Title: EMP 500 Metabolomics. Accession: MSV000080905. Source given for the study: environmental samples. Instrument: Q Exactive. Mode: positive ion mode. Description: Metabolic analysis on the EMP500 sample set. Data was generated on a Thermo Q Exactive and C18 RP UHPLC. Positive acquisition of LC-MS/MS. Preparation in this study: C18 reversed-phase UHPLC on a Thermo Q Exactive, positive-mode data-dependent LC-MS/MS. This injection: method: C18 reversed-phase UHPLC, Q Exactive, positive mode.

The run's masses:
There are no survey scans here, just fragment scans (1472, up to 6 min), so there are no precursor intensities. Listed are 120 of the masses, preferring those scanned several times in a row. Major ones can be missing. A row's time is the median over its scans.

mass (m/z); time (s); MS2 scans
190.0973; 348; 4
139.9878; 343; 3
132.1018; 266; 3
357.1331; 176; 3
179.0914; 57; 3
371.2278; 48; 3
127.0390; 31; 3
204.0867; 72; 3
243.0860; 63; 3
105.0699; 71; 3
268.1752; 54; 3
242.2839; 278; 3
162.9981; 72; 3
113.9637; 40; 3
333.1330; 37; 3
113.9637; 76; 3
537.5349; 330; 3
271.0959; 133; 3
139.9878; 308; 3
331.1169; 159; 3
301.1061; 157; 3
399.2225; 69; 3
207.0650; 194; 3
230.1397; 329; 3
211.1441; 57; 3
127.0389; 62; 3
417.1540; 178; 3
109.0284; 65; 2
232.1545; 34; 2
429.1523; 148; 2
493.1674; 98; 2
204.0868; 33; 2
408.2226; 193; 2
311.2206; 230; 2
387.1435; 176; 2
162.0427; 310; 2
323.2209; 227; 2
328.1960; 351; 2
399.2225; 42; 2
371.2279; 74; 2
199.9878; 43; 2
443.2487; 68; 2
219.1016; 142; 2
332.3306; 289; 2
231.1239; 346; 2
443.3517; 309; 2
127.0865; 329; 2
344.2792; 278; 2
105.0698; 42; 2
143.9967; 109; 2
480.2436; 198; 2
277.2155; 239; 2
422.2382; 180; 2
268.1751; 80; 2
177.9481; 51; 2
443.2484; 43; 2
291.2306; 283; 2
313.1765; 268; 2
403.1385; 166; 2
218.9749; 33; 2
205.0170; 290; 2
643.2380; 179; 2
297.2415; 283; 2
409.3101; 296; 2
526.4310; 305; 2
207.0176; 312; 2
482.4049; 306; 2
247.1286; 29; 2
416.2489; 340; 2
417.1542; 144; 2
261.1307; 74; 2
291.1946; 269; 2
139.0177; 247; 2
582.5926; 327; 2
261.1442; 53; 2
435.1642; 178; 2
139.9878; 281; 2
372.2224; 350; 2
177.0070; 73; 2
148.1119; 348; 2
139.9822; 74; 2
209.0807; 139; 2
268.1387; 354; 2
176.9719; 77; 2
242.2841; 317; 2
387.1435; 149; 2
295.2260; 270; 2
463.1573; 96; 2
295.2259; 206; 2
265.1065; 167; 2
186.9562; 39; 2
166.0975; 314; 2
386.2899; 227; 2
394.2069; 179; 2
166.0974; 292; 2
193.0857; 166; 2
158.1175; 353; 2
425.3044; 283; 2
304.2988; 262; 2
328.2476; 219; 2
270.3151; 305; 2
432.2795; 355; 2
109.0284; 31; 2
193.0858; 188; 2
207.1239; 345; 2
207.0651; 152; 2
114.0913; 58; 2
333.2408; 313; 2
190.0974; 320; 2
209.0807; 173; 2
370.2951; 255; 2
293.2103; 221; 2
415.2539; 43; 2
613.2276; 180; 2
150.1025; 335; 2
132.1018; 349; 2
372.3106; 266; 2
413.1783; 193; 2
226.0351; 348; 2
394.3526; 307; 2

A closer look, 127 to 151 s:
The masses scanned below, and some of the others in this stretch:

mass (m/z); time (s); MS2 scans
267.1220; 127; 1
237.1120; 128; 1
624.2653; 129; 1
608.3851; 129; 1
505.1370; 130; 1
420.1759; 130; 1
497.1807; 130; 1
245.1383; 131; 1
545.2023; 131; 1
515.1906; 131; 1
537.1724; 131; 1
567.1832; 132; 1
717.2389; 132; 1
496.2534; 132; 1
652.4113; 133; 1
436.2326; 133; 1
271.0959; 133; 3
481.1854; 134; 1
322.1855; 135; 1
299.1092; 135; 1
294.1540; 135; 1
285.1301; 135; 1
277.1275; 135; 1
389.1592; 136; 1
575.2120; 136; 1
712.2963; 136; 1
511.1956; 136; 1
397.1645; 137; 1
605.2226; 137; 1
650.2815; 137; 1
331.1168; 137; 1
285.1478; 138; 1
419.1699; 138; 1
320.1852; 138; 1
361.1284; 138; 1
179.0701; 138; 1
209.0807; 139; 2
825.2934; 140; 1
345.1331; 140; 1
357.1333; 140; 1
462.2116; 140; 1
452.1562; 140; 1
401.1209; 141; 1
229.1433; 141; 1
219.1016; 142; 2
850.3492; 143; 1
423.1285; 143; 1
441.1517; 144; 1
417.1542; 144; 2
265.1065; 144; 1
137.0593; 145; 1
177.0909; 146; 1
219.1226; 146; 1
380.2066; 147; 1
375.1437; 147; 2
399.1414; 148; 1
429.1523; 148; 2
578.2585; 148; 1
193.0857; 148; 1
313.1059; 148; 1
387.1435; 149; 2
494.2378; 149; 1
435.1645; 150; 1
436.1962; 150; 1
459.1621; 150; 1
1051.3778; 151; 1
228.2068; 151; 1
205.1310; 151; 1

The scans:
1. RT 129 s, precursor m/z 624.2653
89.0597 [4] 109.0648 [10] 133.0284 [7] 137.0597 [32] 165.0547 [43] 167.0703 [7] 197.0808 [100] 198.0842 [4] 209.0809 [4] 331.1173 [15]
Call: Ion C30H42NO13+, likely [M+NH4]+ of C30H38O13; structure open. Class: Dibenzylbutane lignans.
Peak assignments: 109.0648 = C7H9O+ | 133.0284 = C8H5O2+ | 137.0597 = C8H9O2+ | 165.0547 = C9H9O3+ | 167.0703 = C9H11O3+ | 197.0808 = C10H13O4+ | 209.0809 = C11H13O4+ | 331.1173 = C18H19O6+

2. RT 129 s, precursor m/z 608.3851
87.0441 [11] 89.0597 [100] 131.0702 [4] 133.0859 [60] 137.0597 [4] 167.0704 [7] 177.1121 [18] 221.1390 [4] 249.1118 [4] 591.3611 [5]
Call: [M+NH4]+ of C26H54O14. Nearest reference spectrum HO-PEG13-OH, OCCOCCOCCOCCOCCOCCOCCOCCOCCOCCOCCOCCOCCO; the fit is partial, so an isomer is as likely.
Peak assignments: 87.0441 = C4H7O2+ | 89.0597 = C4H9O2+ | 133.0859 = C6H13O3+ | 177.1121 = C8H17O4+ | 221.1390 = C10H21O5+

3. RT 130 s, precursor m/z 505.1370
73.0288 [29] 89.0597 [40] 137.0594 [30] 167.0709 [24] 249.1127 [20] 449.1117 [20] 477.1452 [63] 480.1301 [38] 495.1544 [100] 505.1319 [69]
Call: Losses from the precursor: CO to 477.1452. Low-mass fragments fit 89.0597 C4H9O2+, 73.0288 C3H5O2+. Often a marker: 89.0597 (polyethylene glycol unit); isomers are possible. No confident formula. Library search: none.

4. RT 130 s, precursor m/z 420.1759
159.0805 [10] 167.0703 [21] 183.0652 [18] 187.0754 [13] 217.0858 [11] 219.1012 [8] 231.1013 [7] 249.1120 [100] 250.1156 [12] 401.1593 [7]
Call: Formula candidates: C20H26N3O7+ 0.72. If right, neutral C20H25N3O7, [M+H]+. Under C20H26N3O7+: peaks explained: 249.1120 C14H17O4+, 231.1013 C14H15O3+, 219.1012 C13H15O3+, 217.0858 C13H13O3+, 187.0754 C12H11O2+, 183.0652 C9H11O4+, 167.0703 C9H11O3+, 159.0805 C11H11O+. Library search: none.

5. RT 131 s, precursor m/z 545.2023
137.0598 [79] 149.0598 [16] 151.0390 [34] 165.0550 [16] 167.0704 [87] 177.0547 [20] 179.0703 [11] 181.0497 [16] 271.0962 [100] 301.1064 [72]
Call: Ion C28H33O11+, likely [M+H]+ of C28H32O11; structure open.
Peak assignments: 137.0598 = C8H9O2+ | 149.0598 = C9H9O2+ | 151.0390 = C8H7O3+ | 165.0550 = C9H9O3+ | 167.0704 = C9H11O3+ | 177.0547 = C10H9O3+ | 179.0703 = C10H11O3+ | 181.0497 = C9H9O4+ | 271.0962 = C16H15O4+ | 301.1064 = C17H17O5+

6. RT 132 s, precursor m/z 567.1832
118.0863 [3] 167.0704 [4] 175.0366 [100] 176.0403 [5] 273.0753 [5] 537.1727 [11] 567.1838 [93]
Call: Elutes with scan 5, and the two masses fit one molecule, C28H32O11, as [M+H]+ there and [M+Na]+ here. That would make the ion C28H32NaO11+.
Peak assignments: 167.0704 = C9H11O3+ | 175.0366 = C8H8NaO3+ | 273.0753 = C15H13O5+ | 537.1727 = C27H30NaO10+ (loss of CH2O) | 567.1838 = C28H32NaO11+ precursor

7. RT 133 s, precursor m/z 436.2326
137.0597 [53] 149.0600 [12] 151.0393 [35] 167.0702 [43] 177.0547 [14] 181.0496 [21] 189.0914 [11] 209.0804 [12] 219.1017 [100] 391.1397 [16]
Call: Ion formula probably C23H34NO7+.
Peak assignments: 137.0597 = C8H9O2+ | 149.0600 = C9H9O2+ | 151.0393 = C8H7O3+ | 167.0702 = C9H11O3+ | 177.0547 = C10H9O3+ | 181.0496 = C9H9O4+ | 189.0914 = C12H13O2+ | 209.0804 = C11H13O4+ | 219.1017 = C13H15O3+

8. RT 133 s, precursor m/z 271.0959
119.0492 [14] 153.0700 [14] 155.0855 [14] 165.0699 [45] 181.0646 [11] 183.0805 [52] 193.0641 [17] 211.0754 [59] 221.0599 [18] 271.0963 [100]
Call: The ion is C16H15O4+.
Peak assignments: 119.0492 = C8H7O+ (loss of C8H8O3) | 153.0700 = C12H9+ (loss of C4H6O4) | 155.0855 = C12H11+ (loss of C4H4O4) | 165.0699 = C13H9+ (loss of C3H6O4) | 181.0646 = C13H9O+ (loss of C3H6O3) | 183.0805 = C13H11O+ (loss of C3H4O3) | 193.0641 = C14H9O+ (loss of C2H6O3) | 211.0754 = C14H11O2+ (loss of C2H4O2) | 221.0599 = C15H9O2+ | 271.0963 = C16H15O4+ precursor

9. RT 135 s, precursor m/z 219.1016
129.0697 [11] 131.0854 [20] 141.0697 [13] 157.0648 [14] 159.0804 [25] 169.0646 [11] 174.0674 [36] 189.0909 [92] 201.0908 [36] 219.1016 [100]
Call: The ion is C13H15O3+.
Peak assignments: 129.0697 = C10H9+ (loss of C3H6O3) | 131.0854 = C10H11+ (loss of C3H4O3) | 141.0697 = C11H9+ (loss of C2H6O3) | 157.0648 = C11H9O+ (loss of C2H6O2) | 159.0804 = C11H11O+ (loss of C2H4O2) | 169.0646 = C12H9O+ | 174.0674 = C11H10O2+• | 189.0909 = C12H13O2+ (loss of CH2O) | 201.0908 = C13H13O2+ (loss of H2O) | 219.1016 = C13H15O3+ precursor

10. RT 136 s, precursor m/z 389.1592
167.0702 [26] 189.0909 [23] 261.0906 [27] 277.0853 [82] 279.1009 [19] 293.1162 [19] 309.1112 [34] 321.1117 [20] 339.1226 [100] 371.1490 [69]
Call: Ion C21H25O7+, likely [M+H]+ of C21H24O7; structure open.
Candidates for C21H24O7 [M+H]+, with the chance of each: 28% Simulanol, COc1cc(C2Oc3c(OC)cc(C=CCO)cc3C2CO)cc(OC)c1O | 9% COc1cc(C2OC(OC)C3C(c4ccc(O)c(OC)c4)OCC23)ccc1O | 7% COc1cc(C=CCO)cc(-c2c(OC)cc(C(O)C3CO3)cc2OC)c1O | 56% not listed
Peak assignments: 167.0702 = C9H11O3+ | 189.0909 = C12H13O2+ | 261.0906 = C18H13O2+ | 277.0853 = C18H13O3+ | 279.1009 = C18H15O3+ | 293.1162 = C19H17O3+ | 309.1112 = C19H17O4+ | 321.1117 = C20H17O4+ | 339.1226 = C20H19O5+ | 371.1490 = C21H23O6+ (loss of H2O)

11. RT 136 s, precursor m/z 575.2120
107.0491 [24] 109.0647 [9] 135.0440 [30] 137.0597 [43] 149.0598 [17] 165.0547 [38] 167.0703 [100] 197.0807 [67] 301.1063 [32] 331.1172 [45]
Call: Ion C29H35O12+, likely [M+H]+ of C29H34O12; structure open.
Peak assignments: 107.0491 = C7H7O+ | 109.0647 = C7H9O+ | 135.0440 = C8H7O2+ | 137.0597 = C8H9O2+ | 149.0598 = C9H9O2+ | 165.0547 = C9H9O3+ | 167.0703 = C9H11O3+ | 197.0807 = C10H13O4+ | 301.1063 = C17H17O5+ | 331.1172 = C18H19O6+

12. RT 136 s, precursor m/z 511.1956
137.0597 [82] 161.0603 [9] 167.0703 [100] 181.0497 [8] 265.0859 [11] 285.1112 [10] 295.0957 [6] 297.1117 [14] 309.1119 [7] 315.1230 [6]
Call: Ion C28H31O9+, likely [M+H]+ of C28H30O9; structure open.
Peak assignments: 137.0597 = C8H9O2+ | 161.0603 = C10H9O2+ | 167.0703 = C9H11O3+ | 181.0497 = C9H9O4+ | 265.0859 = C17H13O3+ | 285.1112 = C17H17O4+ | 295.0957 = C18H15O4+ | 297.1117 = C18H17O4+ | 309.1119 = C19H17O4+ | 315.1230 = C18H19O5+ (loss of C10H12O4)

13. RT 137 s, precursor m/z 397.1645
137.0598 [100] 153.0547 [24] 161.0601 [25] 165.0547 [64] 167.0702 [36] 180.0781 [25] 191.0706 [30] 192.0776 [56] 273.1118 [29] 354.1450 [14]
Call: Ion formula probably C23H25O6+.
Peak assignments: 137.0598 = C8H9O2+ | 153.0547 = C8H9O3+ | 161.0601 = C10H9O2+ | 165.0547 = C9H9O3+ | 167.0702 = C9H11O3+ | 180.0781 = C10H12O3+• | 191.0706 = C11H11O3+ | 192.0776 = C11H12O3+• | 273.1118 = C16H17O4+ (loss of C7H8O2) | 354.1450 = C21H22O5+•

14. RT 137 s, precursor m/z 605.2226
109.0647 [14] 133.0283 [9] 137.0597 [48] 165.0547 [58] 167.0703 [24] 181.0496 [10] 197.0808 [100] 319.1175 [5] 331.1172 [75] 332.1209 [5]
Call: Ion C30H37O13+, likely [M+H]+ of C30H36O13; structure open.
Peak assignments: 109.0647 = C7H9O+ | 133.0283 = C8H5O2+ | 137.0597 = C8H9O2+ | 165.0547 = C9H9O3+ | 167.0703 = C9H11O3+ | 181.0496 = C9H9O4+ | 197.0808 = C10H13O4+ | 319.1175 = C17H19O6+ | 331.1172 = C18H19O6+

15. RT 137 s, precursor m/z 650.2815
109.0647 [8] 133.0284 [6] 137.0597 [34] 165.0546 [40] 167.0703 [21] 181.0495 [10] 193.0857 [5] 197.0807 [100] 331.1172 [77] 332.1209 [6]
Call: Formula candidates: C32H44NO13+ 0.21. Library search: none.

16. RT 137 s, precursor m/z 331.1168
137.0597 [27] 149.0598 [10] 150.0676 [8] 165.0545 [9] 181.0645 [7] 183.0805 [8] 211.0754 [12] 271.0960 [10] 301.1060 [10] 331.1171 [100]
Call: Ion formula probably C18H19O6+. A better scan would help confirm this.
Peak assignments: 137.0597 = C8H9O2+ (loss of C10H10O4) | 149.0598 = C9H9O2+ (loss of C9H10O4) | 150.0676 = C9H10O2+• | 165.0545 = C9H9O3+ (loss of C9H10O3) | 181.0645 = C13H9O+ (loss of C5H10O5) | 183.0805 = C13H11O+ (loss of C5H8O5) | 211.0754 = C14H11O2+ (loss of C4H8O4) | 271.0960 = C16H15O4+ (loss of C2H4O2) | 301.1060 = C17H17O5+ (loss of CH2O) | 331.1171 = C18H19O6+ precursor

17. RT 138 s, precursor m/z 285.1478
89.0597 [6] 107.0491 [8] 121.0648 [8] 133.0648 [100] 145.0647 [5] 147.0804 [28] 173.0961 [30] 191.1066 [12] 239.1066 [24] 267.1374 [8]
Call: The ion is C18H21O3+.
Peak assignments: 107.0491 = C7H7O+ (loss of C11H14O2) | 121.0648 = C8H9O+ (loss of C10H12O2) | 133.0648 = C9H9O+ (loss of C9H12O2) | 145.0647 = C10H9O+ (loss of C8H12O2) | 147.0804 = C10H11O+ (loss of C8H10O2) | 173.0961 = C12H13O+ (loss of C6H8O2) | 191.1066 = C12H15O2+ (loss of C6H6O) | 239.1066 = C16H15O2+ (loss of C2H6O) | 267.1374 = C18H19O2+ (loss of H2O)

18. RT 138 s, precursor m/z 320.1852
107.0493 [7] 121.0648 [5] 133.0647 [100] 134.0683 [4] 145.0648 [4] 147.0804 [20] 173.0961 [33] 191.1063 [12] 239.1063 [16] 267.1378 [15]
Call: Ion C18H26NO4+, likely [M+NH4]+ of C18H22O4; structure open.
Peak assignments: 107.0493 = C7H7O+ | 121.0648 = C8H9O+ (loss of C10H17NO3) | 133.0647 = C9H9O+ (loss of C9H17NO3) | 147.0804 = C10H11O+ (loss of C8H15NO3) | 173.0961 = C12H13O+ (loss of C6H13NO3) | 191.1063 = C12H15O2+ (loss of C6H11NO2) | 239.1063 = C16H15O2+ | 267.1378 = C18H19O2+ (loss of 2 H2O + NH3)

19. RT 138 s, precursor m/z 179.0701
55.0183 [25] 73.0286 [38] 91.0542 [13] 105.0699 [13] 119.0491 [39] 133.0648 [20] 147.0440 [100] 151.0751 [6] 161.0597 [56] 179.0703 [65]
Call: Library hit: Coniferyl aldehyde; C10H10O3; [M+H]+; COc1cc(C=CC=O)ccc1O.
Peak assignments: 55.0183 = C3H3O+ (loss of C7H8O2) | 91.0542 = C7H7+ benzyl/tropylium | 105.0699 = C8H9+ (loss of C2H2O3) | 119.0491 = C8H7O+ (loss of C2H4O2) | 133.0648 = C9H9O+ (loss of CH2O2) | 147.0440 = C9H7O2+ coumaroyl acylium | 151.0751 = C9H11O2+ (loss of CO) | 161.0597 = C10H9O2+ (loss of H2O) | 179.0703 = C10H11O3+ precursor

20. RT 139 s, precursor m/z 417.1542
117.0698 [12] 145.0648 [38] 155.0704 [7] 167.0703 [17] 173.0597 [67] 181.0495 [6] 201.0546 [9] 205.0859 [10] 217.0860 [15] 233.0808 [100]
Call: Ion C22H25O8+, likely [M+H]+ of C22H24O8; structure open.
Peak assignments: 117.0698 = C9H9+ | 145.0648 = C10H9O+ | 155.0704 = C8H11O3+ | 167.0703 = C9H11O3+ | 173.0597 = C11H9O2+ | 181.0495 = C9H9O4+ | 201.0546 = C12H9O3+ | 205.0859 = C12H13O3+ | 217.0860 = C13H13O3+ | 233.0808 = C13H13O4+ (loss of C9H12O4)

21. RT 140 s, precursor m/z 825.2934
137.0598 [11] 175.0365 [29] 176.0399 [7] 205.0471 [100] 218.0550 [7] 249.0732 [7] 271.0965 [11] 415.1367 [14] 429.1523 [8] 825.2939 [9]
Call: Ion formula probably C40H50NaO17+.
Peak assignments: 137.0598 = C8H9O2+ | 175.0365 = C8H8NaO3+ | 205.0471 = C9H10NaO4+ | 249.0732 = C11H14NaO5+ | 271.0965 = C16H15O4+ | 825.2939 = C40H50NaO17+ precursor

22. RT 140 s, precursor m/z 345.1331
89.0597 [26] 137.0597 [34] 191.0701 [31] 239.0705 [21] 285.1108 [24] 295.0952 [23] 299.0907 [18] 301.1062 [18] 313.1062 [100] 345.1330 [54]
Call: The ion is C19H21O6+.
Peak assignments: 89.0597 = C4H9O2+ | 137.0597 = C8H9O2+ | 191.0701 = C11H11O3+ (loss of C8H10O3) | 239.0705 = C15H11O3+ (loss of C4H10O3) | 285.1108 = C17H17O4+ (loss of C2H4O2) | 295.0952 = C18H15O4+ | 299.0907 = C17H15O5+ (loss of C2H6O) | 301.1062 = C17H17O5+ (loss of C2H4O) | 313.1062 = C18H17O5+ (loss of CH4O) | 345.1330 = C19H21O6+ precursor

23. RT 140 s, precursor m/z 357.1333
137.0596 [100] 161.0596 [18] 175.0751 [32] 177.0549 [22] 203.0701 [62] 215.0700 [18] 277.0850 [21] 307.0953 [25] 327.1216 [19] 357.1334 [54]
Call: The ion is C20H21O6+.
Peak assignments: 137.0596 = C8H9O2+ | 161.0596 = C10H9O2+ (loss of C10H12O4) | 175.0751 = C11H11O2+ (loss of C9H10O4) | 177.0549 = C10H9O3+ (loss of C10H12O3) | 203.0701 = C12H11O3+ (loss of C8H10O3) | 215.0700 = C13H11O3+ (loss of C7H10O3) | 277.0850 = C18H13O3+ | 307.0953 = C19H15O4+ | 327.1216 = C19H19O5+ (loss of CH2O) | 357.1334 = C20H21O6+ precursor

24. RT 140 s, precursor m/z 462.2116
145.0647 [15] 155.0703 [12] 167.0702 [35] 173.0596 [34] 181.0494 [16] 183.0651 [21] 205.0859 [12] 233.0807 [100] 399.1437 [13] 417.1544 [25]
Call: Ion formula probably C24H32NO8+.
Peak assignments: 145.0647 = C10H9O+ | 155.0703 = C8H11O3+ | 167.0702 = C9H11O3+ | 173.0596 = C11H9O2+ | 181.0494 = C9H9O4+ | 183.0651 = C9H11O4+ | 205.0859 = C12H13O3+ | 233.0807 = C13H13O4+ | 399.1437 = C22H23O7+ | 417.1544 = C22H25O8+ (loss of C2H7N)

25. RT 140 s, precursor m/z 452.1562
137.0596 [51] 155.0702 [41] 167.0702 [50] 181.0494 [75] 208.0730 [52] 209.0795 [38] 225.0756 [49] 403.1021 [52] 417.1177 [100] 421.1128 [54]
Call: Losses from the precursor: CH5N to 421.1128, H2O + NH3 to 417.1177. Formula candidates: C21H26NO10+ 0.54. If right, neutral C21H22O10, [M+NH4]+. Under C21H26NO10+: fragments: 421.1128 C20H21O10+, 417.1177 C21H21O9+, 403.1021 C20H19O9+, 225.0756 C11H13O5+, 209.0795 C11H13O4+, 181.0494 C9H9O4+, 167.0702 C9H11O3+, 155.0702 C8H11O3+, 137.0596 C8H9O2+. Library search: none.

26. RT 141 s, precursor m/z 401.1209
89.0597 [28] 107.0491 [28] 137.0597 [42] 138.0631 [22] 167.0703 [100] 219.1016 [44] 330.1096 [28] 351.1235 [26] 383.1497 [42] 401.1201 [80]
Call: Likely metal adduct ion.

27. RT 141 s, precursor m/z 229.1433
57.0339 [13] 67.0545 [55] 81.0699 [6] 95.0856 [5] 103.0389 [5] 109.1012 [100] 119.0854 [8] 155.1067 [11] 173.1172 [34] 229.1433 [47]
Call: Ion C12H21O4+, likely [M+H]+ of C12H20O4; structure open.
Peak assignments: 57.0339 = C3H5O+ (loss of C9H16O3) | 67.0545 = C5H7+ (loss of C7H14O4) | 81.0699 = C6H9+ (loss of C6H12O4) | 95.0856 = C7H11+ (loss of C5H10O4) | 103.0389 = C4H7O3+ (loss of C8H14O) | 109.1012 = C8H13+ (loss of C4H8O4) | 119.0854 = C9H11+ | 155.1067 = C9H15O2+ (loss of C3H6O2) | 173.1172 = C9H17O3+ (loss of C3H4O) | 229.1433 = C12H21O4+ precursor

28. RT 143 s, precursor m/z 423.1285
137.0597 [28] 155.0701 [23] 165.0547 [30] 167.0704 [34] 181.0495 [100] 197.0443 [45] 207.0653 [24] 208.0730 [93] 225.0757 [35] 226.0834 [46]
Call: Ion C20H23O10+, likely [M+H]+ of C20H22O10; structure open.
Candidates for C20H22O10 [M+H]+, with the chance of each: 47% COc1cc(C(=O)C(CO)Oc2c(OC)cc(C(=O)O)cc2OC)cc(OC)c1O | 53% not listed
Peak assignments: 137.0597 = C8H9O2+ | 155.0701 = C8H11O3+ | 165.0547 = C9H9O3+ | 167.0704 = C9H11O3+ | 181.0495 = C9H9O4+ | 197.0443 = C9H9O5+ | 207.0653 = C11H11O4+ | 208.0730 = C11H12O4+• | 225.0757 = C11H13O5+ (loss of C9H10O5) | 226.0834 = C11H14O5+•

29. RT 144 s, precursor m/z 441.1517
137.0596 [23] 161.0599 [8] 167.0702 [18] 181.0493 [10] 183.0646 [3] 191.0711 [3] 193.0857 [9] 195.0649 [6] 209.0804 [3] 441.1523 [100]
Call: Formula candidates: C24H25O8+ 0.31; C22H26NaO8+ 0.21. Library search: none.

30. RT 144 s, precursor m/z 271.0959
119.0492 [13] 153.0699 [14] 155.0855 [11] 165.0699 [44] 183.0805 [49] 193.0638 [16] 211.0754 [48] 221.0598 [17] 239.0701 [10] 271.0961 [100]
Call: Tentatively COc1cc(C=Cc2ccc(O)c(C=O)c2)ccc1O or a related isomer (C16H14O4, [M+H]+). Class: Stilbenes.
Candidates for C16H14O4 [M+H]+, with the chance of each: 12% COc1cc(C=Cc2ccc(O)c(C=O)c2)ccc1O | 5% COc1cc(C=Cc2ccc(O)cc2)cc(C=O)c1O (in silico) | 83% not listed
Peak assignments: 119.0492 = C8H7O+ (loss of C8H8O3) | 153.0699 = C12H9+ (loss of C4H6O4) | 155.0855 = C12H11+ (loss of C4H4O4) | 165.0699 = C13H9+ (loss of C3H6O4) | 183.0805 = C13H11O+ (loss of C3H4O3) | 193.0638 = C14H9O+ (loss of C2H6O3) | 211.0754 = C14H11O2+ (loss of C2H4O2) | 221.0598 = C15H9O2+ | 239.0701 = C15H11O3+ (loss of CH4O) | 271.0961 = C16H15O4+ precursor

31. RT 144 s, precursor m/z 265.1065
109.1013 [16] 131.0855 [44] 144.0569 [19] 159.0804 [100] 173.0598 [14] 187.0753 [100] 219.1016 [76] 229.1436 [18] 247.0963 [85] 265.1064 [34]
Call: The ion is C14H17O5+.
Peak assignments: 109.1013 = C8H13+ (loss of C6H4O5) | 131.0855 = C10H11+ (loss of C4H6O5) | 144.0569 = C10H8O+• | 159.0804 = C11H11O+ (loss of C3H6O4) | 173.0598 = C11H9O2+ (loss of C3H8O3) | 187.0753 = C12H11O2+ (loss of C2H6O3) | 219.1016 = C13H15O3+ (loss of CH2O2) | 247.0963 = C14H15O4+ (loss of H2O) | 265.1064 = C14H17O5+ precursor

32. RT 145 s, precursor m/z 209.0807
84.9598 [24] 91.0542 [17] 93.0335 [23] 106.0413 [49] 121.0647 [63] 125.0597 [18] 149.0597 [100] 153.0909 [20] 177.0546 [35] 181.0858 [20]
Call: The ion is C11H13O4+.
Peak assignments: 91.0542 = C7H7+ (loss of C4H6O4) | 93.0335 = C6H5O+ (loss of C5H8O3) | 106.0413 = C7H6O+• | 121.0647 = C8H9O+ (loss of C3H4O3) | 125.0597 = C7H9O2+ (loss of C4H4O2) | 149.0597 = C9H9O2+ (loss of C2H4O2) | 153.0909 = C9H13O2+ (loss of C2O2) | 177.0546 = C10H9O3+ (loss of CH4O) | 181.0858 = C10H13O3+ (loss of CO)

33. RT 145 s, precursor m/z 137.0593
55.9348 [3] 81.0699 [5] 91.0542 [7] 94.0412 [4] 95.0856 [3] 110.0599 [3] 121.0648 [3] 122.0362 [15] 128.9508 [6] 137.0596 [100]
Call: The ion is C8H9O2+.
Peak assignments: 81.0699 = C6H9+ (loss of C2O2) | 91.0542 = C7H7+ (loss of CH2O2) | 94.0412 = C6H6O+• | 122.0362 = C7H6O2+• | 137.0596 = C8H9O2+ precursor

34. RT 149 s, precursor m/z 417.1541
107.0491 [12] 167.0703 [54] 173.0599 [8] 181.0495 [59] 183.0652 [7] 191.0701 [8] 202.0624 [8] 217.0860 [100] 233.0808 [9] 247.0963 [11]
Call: The ion is C22H25O8+.
Candidates, with the chance of each: 24% Ciwujiatone, COc1cc(C(=O)C2COC(c3cc(OC)c(O)c(OC)c3)C2CO)cc(OC)c1O as [M+H-H2O]+ | 14% COc1cc(C2OCC3C(c4cc(OC)c5c(c4)OCO5)OCC23)cc(OC)c1O as [M+H]+ | 7% COc1cc(C2OCC3C(c4cc(OC)c(O)c(OC)c4)OCC23)cc(C=O)c1O as [M+H]+ | 55% not listed
Peak assignments: 107.0491 = C7H7O+ | 167.0703 = C9H11O3+ | 173.0599 = C11H9O2+ | 181.0495 = C9H9O4+ | 183.0652 = C9H11O4+ | 191.0701 = C11H11O3+ | 217.0860 = C13H13O3+ | 233.0808 = C13H13O4+ (loss of C9H12O4) | 247.0963 = C14H15O4+ (loss of C8H10O4)

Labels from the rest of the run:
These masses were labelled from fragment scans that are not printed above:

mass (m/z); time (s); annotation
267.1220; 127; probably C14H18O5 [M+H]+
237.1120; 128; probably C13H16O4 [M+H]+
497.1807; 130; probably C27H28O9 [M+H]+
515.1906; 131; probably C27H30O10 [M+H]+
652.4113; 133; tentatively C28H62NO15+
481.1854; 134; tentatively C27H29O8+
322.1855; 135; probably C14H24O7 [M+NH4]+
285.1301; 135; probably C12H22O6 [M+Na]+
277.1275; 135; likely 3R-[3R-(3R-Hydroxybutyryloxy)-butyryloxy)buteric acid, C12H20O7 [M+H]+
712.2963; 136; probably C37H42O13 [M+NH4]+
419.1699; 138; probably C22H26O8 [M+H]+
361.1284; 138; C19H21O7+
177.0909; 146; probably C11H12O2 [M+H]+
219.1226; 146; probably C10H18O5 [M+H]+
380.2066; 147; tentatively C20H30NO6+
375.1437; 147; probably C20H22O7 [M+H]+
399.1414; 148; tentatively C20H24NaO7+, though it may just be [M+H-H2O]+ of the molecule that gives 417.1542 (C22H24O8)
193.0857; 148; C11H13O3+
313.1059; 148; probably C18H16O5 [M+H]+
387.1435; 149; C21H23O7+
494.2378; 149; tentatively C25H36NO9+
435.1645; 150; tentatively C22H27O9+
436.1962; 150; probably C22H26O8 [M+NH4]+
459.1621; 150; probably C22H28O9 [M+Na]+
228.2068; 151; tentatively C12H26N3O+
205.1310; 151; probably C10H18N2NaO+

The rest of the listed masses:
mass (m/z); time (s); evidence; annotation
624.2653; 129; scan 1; probably C30H38O13 [M+NH4]+
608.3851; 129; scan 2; tentatively HO-PEG13-OH or an isomer, C26H54O14 [M+NH4]+, usually a lab contaminant
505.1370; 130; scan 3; unassigned
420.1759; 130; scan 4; unassigned
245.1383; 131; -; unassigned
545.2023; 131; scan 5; probably C28H32O11 [M+H]+
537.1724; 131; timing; probably [M+Na]+ of the molecule that gives 515.1906 (C27H30O10)
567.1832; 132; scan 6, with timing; probably [M+Na]+ of the molecule that gives 545.2023 (C28H32O11)
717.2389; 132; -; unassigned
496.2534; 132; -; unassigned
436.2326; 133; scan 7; tentatively C23H34NO7+
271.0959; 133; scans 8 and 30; tentatively COc1cc(C=Cc2ccc(O)c(C=O)c2)ccc1O or an isomer, C16H14O4 [M+H]+
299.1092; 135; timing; probably [M+Na]+ of the molecule that gives 277.1275 (C12H20O7)
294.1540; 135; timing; probably [M+NH4]+ of the molecule that gives 277.1275 (C12H20O7)
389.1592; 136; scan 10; probably C21H24O7 [M+H]+
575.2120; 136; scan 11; probably C29H34O12 [M+H]+
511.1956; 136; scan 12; probably C28H30O9 [M+H]+
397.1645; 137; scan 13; tentatively C23H25O6+
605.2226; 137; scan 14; probably C30H36O13 [M+H]+
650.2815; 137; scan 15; unassigned
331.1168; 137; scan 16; tentatively C18H19O6+
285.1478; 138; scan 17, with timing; probably [M+H-H2O]+ of the molecule that gives 320.1852 (C18H22O4)
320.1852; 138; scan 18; probably C18H22O4 [M+NH4]+
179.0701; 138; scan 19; putatively Coniferyl aldehyde, C10H10O3 [M+H]+
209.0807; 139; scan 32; C11H13O4+
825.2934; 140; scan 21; tentatively C40H50NaO17+
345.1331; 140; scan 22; C19H21O6+
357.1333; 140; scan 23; C20H21O6+
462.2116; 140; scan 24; tentatively C24H32NO8+
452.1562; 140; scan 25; unassigned
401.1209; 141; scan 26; probably a metal adduct ion
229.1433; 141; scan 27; probably C12H20O4 [M+H]+
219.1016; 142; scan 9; C13H15O3+
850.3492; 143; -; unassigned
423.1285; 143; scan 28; probably C20H22O10 [M+H]+
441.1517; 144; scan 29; unassigned
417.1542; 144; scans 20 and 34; probably C22H24O8 [M+H]+
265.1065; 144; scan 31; C14H17O5+
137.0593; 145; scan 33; C8H9O2+
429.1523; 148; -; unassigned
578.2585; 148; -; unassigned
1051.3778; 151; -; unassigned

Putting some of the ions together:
- At 131 s, 2 masses probably come from one molecule, C28H32O11: 545.2023 [M+H]+ and 567.1832 [M+Na]+.
- At 131 s, 2 masses probably come from one molecule, C27H30O10: 515.1906 [M+H]+ and 537.1724 [M+Na]+.
- At 135 s, 3 masses probably come from one molecule, likely 3R-[3R-(3R-Hydroxybutyryloxy)-butyryloxy)buteric acid (C12H20O7): 277.1275 [M+H]+, 299.1092 [M+Na]+ and 294.1540 [M+NH4]+.
- At 138 s, 2 masses probably come from one molecule, C18H22O4: 320.1852 [M+NH4]+ and 285.1478 [M+H-H2O]+.